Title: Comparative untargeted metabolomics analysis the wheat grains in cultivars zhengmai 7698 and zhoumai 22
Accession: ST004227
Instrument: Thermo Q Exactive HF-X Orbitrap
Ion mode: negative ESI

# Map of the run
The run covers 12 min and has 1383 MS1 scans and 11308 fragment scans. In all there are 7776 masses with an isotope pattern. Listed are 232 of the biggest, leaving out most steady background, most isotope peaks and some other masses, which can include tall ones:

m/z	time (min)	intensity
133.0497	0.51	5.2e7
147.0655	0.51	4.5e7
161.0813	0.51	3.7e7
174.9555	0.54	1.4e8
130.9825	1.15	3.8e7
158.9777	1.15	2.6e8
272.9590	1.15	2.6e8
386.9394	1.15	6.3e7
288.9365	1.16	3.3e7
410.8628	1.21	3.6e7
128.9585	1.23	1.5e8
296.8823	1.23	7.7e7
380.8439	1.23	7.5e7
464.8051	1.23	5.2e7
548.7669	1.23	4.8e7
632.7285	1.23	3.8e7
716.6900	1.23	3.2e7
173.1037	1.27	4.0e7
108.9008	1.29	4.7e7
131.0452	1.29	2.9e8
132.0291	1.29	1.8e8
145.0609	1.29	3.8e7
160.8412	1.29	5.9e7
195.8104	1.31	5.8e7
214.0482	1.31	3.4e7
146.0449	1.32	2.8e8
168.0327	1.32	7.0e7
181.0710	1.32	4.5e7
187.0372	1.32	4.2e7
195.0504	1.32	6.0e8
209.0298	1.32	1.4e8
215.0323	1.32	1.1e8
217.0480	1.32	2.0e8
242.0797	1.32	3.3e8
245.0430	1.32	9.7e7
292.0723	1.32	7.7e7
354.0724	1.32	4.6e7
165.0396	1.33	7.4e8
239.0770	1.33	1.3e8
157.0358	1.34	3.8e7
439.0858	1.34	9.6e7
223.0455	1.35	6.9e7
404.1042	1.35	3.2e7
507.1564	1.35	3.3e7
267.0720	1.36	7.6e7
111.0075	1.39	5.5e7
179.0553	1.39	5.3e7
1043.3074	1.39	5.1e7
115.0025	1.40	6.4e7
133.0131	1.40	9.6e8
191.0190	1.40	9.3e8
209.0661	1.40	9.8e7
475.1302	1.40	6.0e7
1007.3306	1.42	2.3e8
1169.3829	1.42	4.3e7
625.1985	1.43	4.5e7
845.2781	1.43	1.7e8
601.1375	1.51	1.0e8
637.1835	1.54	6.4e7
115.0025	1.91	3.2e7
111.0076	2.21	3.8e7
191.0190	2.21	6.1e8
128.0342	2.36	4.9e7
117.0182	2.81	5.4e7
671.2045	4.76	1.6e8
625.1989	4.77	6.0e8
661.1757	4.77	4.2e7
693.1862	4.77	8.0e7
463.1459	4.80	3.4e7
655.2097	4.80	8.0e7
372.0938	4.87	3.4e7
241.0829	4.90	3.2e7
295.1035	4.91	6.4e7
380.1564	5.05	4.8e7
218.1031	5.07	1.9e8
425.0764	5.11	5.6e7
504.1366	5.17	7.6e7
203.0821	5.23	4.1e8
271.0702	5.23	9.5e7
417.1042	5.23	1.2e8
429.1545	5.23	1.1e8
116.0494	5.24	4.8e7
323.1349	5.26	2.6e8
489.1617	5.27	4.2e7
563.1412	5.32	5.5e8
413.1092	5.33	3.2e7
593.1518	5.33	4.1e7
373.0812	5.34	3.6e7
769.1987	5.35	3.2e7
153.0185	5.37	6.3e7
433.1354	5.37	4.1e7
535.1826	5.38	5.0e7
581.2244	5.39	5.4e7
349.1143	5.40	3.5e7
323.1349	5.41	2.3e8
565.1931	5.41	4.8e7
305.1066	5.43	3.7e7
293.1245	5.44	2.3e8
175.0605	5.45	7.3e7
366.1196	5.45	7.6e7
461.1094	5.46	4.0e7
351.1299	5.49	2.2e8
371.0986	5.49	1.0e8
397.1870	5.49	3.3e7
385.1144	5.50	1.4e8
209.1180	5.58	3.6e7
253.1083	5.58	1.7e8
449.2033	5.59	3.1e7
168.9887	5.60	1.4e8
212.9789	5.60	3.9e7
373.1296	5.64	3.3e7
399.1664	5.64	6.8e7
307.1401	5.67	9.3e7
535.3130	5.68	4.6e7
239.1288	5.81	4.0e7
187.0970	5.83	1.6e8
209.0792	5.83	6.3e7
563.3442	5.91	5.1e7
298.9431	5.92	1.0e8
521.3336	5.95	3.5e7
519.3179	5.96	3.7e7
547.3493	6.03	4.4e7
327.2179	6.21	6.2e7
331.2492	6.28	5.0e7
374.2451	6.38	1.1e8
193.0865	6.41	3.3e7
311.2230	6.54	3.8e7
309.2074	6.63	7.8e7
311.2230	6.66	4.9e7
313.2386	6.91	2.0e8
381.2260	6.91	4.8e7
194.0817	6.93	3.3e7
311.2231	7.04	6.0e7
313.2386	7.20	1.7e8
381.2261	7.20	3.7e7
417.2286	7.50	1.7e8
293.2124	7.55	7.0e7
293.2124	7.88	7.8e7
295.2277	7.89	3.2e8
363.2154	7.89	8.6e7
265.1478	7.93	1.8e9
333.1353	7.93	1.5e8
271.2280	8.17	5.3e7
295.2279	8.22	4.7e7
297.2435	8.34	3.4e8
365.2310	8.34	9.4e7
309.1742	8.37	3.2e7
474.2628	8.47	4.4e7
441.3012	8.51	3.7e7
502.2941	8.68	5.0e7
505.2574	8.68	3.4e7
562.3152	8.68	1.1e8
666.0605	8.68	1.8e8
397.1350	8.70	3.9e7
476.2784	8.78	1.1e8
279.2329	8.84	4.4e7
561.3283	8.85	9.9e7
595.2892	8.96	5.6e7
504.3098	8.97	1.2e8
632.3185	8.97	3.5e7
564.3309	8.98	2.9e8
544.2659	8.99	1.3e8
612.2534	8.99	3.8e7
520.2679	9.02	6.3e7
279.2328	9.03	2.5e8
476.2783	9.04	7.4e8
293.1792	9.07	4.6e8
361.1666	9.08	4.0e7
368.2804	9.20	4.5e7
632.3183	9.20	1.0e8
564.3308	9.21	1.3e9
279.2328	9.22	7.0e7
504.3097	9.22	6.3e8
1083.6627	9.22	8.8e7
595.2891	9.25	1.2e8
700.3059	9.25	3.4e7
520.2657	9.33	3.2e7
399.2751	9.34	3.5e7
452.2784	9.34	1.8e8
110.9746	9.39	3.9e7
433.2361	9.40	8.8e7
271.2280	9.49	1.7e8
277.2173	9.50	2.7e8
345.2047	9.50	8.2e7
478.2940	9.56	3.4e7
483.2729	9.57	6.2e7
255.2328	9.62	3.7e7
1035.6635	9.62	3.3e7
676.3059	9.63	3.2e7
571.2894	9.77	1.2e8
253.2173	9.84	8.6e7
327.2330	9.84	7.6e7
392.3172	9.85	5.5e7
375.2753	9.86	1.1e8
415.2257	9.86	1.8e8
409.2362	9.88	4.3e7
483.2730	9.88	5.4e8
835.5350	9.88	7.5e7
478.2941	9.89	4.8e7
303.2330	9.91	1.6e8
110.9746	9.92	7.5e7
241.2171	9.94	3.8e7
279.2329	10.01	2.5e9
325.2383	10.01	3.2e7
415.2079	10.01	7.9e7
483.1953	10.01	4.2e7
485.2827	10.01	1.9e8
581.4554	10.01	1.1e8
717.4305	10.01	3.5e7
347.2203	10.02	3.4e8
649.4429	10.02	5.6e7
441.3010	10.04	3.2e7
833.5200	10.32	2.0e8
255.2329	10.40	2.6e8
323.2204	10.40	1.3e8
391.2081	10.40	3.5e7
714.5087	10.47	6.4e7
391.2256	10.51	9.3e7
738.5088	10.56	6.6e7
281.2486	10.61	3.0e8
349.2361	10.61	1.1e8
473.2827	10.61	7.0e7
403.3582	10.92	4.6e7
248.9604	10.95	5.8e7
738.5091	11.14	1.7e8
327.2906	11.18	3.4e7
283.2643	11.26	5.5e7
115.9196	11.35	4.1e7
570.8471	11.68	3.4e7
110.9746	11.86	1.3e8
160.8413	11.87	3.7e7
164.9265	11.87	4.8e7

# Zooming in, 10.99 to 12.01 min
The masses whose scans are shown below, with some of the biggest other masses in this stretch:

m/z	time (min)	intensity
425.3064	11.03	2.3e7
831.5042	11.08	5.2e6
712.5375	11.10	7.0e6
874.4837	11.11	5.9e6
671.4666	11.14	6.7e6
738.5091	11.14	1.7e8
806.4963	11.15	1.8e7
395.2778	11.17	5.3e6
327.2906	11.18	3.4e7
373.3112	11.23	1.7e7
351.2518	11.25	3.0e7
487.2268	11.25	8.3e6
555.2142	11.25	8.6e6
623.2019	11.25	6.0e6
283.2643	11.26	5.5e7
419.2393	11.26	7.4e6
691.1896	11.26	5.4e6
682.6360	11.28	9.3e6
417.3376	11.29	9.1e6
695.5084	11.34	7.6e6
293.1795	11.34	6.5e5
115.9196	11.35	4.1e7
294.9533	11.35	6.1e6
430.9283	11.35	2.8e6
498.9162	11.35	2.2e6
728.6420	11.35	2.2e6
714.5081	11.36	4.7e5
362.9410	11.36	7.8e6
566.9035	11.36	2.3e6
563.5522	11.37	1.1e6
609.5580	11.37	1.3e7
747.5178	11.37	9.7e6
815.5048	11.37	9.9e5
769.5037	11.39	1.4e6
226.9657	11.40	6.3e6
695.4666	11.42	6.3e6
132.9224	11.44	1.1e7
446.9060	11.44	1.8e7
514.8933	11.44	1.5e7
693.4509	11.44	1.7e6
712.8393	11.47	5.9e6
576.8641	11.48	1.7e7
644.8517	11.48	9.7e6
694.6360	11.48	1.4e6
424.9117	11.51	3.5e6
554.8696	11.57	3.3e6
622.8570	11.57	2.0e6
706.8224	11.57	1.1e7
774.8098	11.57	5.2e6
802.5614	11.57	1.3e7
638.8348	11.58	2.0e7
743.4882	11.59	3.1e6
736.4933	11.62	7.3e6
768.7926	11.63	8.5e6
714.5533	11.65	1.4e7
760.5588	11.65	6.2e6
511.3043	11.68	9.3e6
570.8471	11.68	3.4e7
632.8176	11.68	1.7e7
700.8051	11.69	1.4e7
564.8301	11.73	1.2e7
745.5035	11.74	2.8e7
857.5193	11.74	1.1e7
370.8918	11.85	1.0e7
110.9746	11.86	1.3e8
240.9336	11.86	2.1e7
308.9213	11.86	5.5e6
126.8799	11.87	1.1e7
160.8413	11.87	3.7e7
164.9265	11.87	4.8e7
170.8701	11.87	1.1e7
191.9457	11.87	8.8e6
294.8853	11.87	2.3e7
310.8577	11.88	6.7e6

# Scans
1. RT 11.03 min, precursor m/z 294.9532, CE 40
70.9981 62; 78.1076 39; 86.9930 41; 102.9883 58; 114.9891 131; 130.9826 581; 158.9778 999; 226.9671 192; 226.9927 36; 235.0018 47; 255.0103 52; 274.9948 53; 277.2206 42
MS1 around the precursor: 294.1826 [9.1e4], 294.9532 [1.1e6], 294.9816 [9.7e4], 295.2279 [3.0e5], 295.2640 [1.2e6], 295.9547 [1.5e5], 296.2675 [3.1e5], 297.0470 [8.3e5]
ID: Likely inorganic or metal-containing ion. Estimated probability 0.80. The spectrum may be mixed.

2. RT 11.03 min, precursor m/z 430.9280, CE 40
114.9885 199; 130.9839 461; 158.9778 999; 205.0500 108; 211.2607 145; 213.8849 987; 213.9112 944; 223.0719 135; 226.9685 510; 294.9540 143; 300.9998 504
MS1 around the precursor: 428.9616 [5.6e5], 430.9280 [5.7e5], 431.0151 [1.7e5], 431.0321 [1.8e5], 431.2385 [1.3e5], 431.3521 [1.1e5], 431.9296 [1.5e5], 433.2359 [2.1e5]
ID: Likely inorganic or metal-containing ion. Estimated probability 0.65. The spectrum may be mixed.

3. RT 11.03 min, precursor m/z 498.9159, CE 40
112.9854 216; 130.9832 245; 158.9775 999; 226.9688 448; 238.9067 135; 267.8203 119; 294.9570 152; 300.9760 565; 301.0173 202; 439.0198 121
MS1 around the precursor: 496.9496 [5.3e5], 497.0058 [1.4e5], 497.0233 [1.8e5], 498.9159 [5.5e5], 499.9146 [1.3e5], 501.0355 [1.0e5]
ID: Likely inorganic or metal-containing ion. Estimated probability 0.80.

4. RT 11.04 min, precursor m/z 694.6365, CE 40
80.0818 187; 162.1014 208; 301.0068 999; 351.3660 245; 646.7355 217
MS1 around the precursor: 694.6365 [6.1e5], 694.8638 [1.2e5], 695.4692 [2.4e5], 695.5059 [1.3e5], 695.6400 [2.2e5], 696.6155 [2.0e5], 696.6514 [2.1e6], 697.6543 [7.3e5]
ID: Tentative composition C43H84NO5-. Some main peaks are unassigned, so the spectrum may be mixed.

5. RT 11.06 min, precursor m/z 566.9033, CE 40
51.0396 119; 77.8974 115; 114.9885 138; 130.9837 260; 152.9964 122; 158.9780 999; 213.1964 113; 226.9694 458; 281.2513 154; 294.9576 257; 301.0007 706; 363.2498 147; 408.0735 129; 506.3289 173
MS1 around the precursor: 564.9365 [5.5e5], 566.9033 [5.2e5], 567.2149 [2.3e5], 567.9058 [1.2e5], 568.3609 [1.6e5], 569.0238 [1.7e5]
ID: Likely inorganic or metal-containing ion. Estimated probability 0.80.

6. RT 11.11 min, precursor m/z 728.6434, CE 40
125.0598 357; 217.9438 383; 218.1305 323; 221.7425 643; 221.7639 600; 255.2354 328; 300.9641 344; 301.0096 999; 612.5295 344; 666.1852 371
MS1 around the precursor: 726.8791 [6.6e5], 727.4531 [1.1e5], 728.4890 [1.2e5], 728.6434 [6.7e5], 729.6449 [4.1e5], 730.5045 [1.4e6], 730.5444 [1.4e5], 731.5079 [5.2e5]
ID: Tentative composition C43H86NO7-. This scan alone may not settle the call. Some main peaks are unassigned, so the spectrum may be mixed.

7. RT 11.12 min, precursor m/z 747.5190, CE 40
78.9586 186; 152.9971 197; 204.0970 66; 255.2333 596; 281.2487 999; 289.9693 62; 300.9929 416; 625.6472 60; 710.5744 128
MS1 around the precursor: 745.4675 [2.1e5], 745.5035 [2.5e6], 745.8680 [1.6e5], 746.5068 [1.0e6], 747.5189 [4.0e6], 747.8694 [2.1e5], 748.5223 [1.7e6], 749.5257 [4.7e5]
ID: Ion formula C40H76O10P-; adduct and structure open. This scan alone may not settle the call.

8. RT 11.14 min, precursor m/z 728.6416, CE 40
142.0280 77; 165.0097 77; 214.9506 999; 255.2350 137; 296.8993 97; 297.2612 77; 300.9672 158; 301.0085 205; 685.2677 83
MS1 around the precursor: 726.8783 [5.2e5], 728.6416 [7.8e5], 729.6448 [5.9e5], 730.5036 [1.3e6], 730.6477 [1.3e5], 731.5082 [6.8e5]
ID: Tentative composition C43H86NO7-. Some main peaks are unassigned, so the spectrum may be mixed.

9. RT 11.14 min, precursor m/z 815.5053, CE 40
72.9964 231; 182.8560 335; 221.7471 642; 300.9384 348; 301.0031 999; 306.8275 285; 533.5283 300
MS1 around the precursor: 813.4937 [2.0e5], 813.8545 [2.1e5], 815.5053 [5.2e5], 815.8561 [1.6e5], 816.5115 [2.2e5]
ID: Tentative composition C43H76O12P-. This ion alone may not settle the call. Estimated probability 0.65.
Peaks: 533.5283 C36H69O2-

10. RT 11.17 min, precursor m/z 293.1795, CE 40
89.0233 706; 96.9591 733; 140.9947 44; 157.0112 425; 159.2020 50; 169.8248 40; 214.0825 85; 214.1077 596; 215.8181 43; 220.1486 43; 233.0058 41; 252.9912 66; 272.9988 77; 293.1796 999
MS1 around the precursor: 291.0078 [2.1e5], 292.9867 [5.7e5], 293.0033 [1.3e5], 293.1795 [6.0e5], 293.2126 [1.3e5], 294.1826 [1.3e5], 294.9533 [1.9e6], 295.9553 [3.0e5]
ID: No confident match or formula. The spectrum may be mixed.

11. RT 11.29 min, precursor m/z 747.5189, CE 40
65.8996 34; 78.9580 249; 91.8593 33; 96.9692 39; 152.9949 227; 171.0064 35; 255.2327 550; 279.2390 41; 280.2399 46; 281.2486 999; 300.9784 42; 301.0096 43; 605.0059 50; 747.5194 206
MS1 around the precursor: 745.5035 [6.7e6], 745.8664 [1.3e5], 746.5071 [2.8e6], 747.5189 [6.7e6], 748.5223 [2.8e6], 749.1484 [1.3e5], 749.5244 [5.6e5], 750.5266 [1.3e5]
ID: The fragments point to phosphatidylglycerol (or its isomer BMP): PG 16:0_18:1, C40H77O10P, [M-H]-. Double-bond positions are not determined.
Peaks: 78.9580 O3P-; 152.9949 C3H6O5P-; 747.5194 C40H76O10P- precursor

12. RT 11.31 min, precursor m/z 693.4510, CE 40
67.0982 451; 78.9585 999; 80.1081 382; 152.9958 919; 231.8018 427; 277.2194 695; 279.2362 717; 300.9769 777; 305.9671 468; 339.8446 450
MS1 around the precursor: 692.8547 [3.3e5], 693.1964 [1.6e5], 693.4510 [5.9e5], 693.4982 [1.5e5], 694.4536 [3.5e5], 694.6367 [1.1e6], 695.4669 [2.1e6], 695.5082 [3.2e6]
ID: Ion C39H66O8P-, likely [M-H]- of C39H67O8P; structure open. Some main peaks are unassigned, so the spectrum may be mixed. The spectrum may be mixed.

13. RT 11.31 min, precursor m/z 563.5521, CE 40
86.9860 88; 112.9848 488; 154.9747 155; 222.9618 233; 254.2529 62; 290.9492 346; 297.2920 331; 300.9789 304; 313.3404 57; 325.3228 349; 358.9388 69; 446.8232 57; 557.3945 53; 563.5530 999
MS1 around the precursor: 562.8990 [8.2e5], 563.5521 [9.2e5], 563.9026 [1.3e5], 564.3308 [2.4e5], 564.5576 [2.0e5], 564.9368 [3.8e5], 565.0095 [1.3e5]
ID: Likely inorganic or metal-containing ion. Estimated probability 0.80. The spectrum may be mixed.

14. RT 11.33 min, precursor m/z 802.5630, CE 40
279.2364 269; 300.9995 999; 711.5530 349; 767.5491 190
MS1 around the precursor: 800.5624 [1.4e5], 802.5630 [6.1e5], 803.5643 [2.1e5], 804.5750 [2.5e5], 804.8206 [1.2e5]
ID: Ion formula C43H81NO10P-; adduct and structure open. This scan alone may not settle the call.

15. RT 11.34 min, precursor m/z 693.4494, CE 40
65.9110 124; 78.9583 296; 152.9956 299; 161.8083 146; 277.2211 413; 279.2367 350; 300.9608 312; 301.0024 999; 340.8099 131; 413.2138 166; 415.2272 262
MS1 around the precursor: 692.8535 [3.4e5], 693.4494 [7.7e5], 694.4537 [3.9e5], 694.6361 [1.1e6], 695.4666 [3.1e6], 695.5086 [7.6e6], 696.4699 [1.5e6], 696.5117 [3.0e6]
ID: Ion formula C39H66O8P-; adduct and structure open. This scan alone may not settle the call. Some main peaks are unassigned, so the spectrum may be mixed.

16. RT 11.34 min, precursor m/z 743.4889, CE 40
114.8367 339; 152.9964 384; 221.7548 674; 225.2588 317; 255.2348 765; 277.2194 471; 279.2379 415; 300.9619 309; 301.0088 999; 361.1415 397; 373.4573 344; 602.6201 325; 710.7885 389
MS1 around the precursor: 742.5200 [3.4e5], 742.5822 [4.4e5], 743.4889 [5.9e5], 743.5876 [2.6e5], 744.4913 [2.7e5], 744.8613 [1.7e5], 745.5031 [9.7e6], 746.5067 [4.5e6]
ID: Tentative composition C40H72O10P-.

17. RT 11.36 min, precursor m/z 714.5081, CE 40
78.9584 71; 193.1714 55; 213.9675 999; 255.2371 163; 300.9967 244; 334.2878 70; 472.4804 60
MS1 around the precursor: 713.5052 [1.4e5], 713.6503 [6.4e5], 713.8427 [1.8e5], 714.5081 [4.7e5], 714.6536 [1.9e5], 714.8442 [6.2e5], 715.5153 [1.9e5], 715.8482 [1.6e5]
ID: Tentative composition C39H73NO8P-. This scan alone may not settle the call. The spectrum may be mixed.

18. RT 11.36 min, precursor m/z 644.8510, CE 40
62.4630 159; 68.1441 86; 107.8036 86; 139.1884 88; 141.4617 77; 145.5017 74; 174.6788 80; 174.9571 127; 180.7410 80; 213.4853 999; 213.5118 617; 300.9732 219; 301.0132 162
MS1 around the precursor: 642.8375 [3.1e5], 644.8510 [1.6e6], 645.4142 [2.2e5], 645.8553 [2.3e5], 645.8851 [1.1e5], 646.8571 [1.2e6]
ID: Likely inorganic or metal-containing ion. Estimated probability 0.80.

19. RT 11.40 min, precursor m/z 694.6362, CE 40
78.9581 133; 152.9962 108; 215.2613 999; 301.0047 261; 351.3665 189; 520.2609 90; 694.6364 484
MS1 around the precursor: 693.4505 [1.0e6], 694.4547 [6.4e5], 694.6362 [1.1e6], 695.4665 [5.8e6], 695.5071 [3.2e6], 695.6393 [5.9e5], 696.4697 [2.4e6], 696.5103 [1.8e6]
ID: Tentative composition C43H84NO5-. This scan alone may not settle the call. Some main peaks are unassigned, so the spectrum may be mixed.

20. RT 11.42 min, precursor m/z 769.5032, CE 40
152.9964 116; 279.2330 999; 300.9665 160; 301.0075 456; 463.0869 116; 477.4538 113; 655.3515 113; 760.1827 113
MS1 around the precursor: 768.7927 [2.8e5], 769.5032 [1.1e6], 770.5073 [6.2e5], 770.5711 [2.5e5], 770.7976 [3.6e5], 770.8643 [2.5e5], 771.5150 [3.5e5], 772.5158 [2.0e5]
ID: The fragments point to phosphatidylglycerol (or its isomer BMP): PG 18:2_18:2, C42H75O10P, [M-H]-. Double-bond positions are not determined.

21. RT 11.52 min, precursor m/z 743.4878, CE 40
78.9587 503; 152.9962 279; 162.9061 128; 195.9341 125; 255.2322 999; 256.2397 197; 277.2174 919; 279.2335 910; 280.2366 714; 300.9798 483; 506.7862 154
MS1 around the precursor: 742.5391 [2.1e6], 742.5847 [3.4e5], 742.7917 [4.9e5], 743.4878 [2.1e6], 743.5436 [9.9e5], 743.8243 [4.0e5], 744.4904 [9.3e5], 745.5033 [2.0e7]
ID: Level 3: PG 16:0_18:3 | C40H73O10P | [M-H]-.
Peaks: 78.9587 O3P-; 255.2322 C16H31O2-

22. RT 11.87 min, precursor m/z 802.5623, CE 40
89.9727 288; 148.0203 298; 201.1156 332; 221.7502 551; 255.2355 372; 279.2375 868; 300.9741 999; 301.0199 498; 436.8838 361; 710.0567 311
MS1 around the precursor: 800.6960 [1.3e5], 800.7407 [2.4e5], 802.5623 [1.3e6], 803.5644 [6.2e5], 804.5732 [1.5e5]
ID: Tentative composition C43H81NO10P-. Some main peaks are unassigned, so the spectrum may be mixed.

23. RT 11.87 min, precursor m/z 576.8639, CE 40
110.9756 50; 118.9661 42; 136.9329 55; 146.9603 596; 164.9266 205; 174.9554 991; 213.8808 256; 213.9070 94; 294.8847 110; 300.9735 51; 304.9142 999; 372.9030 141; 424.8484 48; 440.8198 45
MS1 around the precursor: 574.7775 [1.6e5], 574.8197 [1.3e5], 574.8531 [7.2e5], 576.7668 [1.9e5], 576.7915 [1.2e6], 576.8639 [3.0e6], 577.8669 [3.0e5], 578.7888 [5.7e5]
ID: Likely inorganic or metal-containing ion. Estimated probability 0.80.

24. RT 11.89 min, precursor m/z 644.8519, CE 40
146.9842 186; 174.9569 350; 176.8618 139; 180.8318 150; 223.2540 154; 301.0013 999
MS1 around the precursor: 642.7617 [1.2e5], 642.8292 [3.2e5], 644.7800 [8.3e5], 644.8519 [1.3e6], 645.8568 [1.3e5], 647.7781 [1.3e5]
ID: Likely inorganic or metal-containing ion. This scan alone may not settle the call. Estimated probability 0.78.

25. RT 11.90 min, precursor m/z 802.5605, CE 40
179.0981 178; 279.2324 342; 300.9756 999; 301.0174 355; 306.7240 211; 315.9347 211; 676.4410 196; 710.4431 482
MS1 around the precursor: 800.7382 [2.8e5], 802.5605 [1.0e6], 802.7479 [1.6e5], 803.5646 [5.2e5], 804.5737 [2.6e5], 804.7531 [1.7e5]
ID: Tentative composition C43H81NO10P-.

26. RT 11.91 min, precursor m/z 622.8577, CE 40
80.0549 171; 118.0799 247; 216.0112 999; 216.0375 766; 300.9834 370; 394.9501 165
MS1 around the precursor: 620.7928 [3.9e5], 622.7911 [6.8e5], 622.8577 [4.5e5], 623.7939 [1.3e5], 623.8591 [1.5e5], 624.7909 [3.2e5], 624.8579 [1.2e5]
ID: Likely inorganic or metal-containing ion. This scan alone may not settle the call. Estimated probability 0.78. The spectrum may be mixed.

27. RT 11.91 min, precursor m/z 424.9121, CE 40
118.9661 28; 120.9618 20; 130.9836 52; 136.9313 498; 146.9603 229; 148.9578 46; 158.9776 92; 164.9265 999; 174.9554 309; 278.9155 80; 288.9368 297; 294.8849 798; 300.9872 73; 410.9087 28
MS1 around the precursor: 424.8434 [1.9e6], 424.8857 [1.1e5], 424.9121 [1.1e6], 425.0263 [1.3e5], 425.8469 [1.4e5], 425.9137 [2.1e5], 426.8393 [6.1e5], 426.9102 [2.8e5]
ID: Likely inorganic or metal-containing ion. Estimated probability 0.80. The spectrum may be mixed.

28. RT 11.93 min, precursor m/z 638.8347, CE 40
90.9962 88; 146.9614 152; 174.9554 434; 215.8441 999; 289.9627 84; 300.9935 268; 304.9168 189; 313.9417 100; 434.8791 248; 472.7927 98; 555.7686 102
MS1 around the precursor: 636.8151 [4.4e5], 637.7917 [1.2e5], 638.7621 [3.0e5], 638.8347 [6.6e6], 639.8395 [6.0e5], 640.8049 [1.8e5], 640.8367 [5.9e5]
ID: Likely inorganic or metal-containing ion. Estimated probability 0.65.

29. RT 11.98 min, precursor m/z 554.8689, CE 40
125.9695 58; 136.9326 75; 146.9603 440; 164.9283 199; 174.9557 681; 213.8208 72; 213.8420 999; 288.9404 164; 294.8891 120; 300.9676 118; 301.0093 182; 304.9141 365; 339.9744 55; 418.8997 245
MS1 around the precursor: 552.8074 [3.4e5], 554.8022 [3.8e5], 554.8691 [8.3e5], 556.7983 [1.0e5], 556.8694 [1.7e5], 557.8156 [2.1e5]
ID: Likely inorganic or metal-containing ion. Estimated probability 0.80.

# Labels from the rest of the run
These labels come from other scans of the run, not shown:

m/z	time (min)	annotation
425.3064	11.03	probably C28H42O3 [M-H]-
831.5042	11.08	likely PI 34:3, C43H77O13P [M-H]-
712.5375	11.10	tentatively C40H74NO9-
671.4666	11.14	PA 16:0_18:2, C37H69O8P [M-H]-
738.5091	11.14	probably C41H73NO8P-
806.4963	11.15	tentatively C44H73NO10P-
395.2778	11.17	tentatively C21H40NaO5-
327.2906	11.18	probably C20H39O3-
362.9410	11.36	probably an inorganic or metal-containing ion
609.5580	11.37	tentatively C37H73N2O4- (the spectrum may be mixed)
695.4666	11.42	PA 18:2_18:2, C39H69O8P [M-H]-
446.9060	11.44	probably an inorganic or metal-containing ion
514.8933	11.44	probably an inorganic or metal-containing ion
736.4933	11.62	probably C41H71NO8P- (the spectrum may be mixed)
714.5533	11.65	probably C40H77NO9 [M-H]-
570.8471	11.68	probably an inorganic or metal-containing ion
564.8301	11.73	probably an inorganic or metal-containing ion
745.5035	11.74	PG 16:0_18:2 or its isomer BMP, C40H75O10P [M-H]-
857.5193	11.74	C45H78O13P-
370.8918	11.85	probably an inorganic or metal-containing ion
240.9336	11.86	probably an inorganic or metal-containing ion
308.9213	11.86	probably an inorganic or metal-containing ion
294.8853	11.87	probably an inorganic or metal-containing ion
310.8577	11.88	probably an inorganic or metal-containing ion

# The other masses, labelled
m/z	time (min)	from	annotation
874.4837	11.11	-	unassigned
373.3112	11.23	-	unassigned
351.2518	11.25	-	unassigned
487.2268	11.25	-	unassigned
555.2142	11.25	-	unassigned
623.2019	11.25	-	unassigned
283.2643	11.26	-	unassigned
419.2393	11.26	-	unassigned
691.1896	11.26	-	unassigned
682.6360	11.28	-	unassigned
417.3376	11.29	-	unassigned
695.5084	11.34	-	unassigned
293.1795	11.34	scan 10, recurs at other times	unassigned (perhaps background, or a peak's tail)
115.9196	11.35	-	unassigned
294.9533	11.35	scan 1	probably an inorganic or metal-containing ion
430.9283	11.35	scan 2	probably an inorganic or metal-containing ion
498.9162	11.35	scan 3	probably an inorganic or metal-containing ion
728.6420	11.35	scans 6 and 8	tentatively C43H86NO7- (the spectrum may be mixed)
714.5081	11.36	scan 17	tentatively C39H73NO8P- (the spectrum may be mixed)
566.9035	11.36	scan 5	probably an inorganic or metal-containing ion
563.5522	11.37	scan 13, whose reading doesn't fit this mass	unassigned
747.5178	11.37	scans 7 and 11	PG 16:0_18:1 or its isomer BMP, C40H77O10P [M-H]-
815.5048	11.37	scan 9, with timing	tentatively C43H76O12P-, though it may just be [M-H+HCOONa]- of the molecule that gives 747.5178 (PG 16:0_18:1 or its isomer BMP)
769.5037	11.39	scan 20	PG 18:2_18:2 or its isomer BMP, C42H75O10P [M-H]-
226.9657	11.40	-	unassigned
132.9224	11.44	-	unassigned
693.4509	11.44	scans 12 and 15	probably C39H67O8P [M-H]- (the spectrum may be mixed)
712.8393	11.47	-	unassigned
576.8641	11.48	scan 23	probably an inorganic or metal-containing ion
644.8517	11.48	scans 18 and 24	probably an inorganic or metal-containing ion
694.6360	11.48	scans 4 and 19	tentatively C43H84NO5- (the spectrum may be mixed)
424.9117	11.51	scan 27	probably an inorganic or metal-containing ion
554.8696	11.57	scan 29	probably an inorganic or metal-containing ion
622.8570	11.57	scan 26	probably an inorganic or metal-containing ion
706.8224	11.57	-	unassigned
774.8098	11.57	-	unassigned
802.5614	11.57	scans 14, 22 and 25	probably C43H81NO10P-
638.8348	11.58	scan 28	probably an inorganic or metal-containing ion
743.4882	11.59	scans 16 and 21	PG 16:0_18:3 or its isomer BMP, C40H73O10P [M-H]-
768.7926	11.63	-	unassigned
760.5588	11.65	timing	probably [M+HCOO]- of the molecule that gives 714.5533 (C40H77NO9)
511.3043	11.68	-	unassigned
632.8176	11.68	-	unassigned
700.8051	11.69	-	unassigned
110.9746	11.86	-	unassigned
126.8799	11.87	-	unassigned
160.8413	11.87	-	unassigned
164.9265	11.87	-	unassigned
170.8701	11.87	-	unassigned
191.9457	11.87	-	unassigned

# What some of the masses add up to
- At 11.65 min, 2 masses probably come from one molecule, C40H77NO9: 714.5533 [M-H]- and 760.5588 [M+HCOO]-.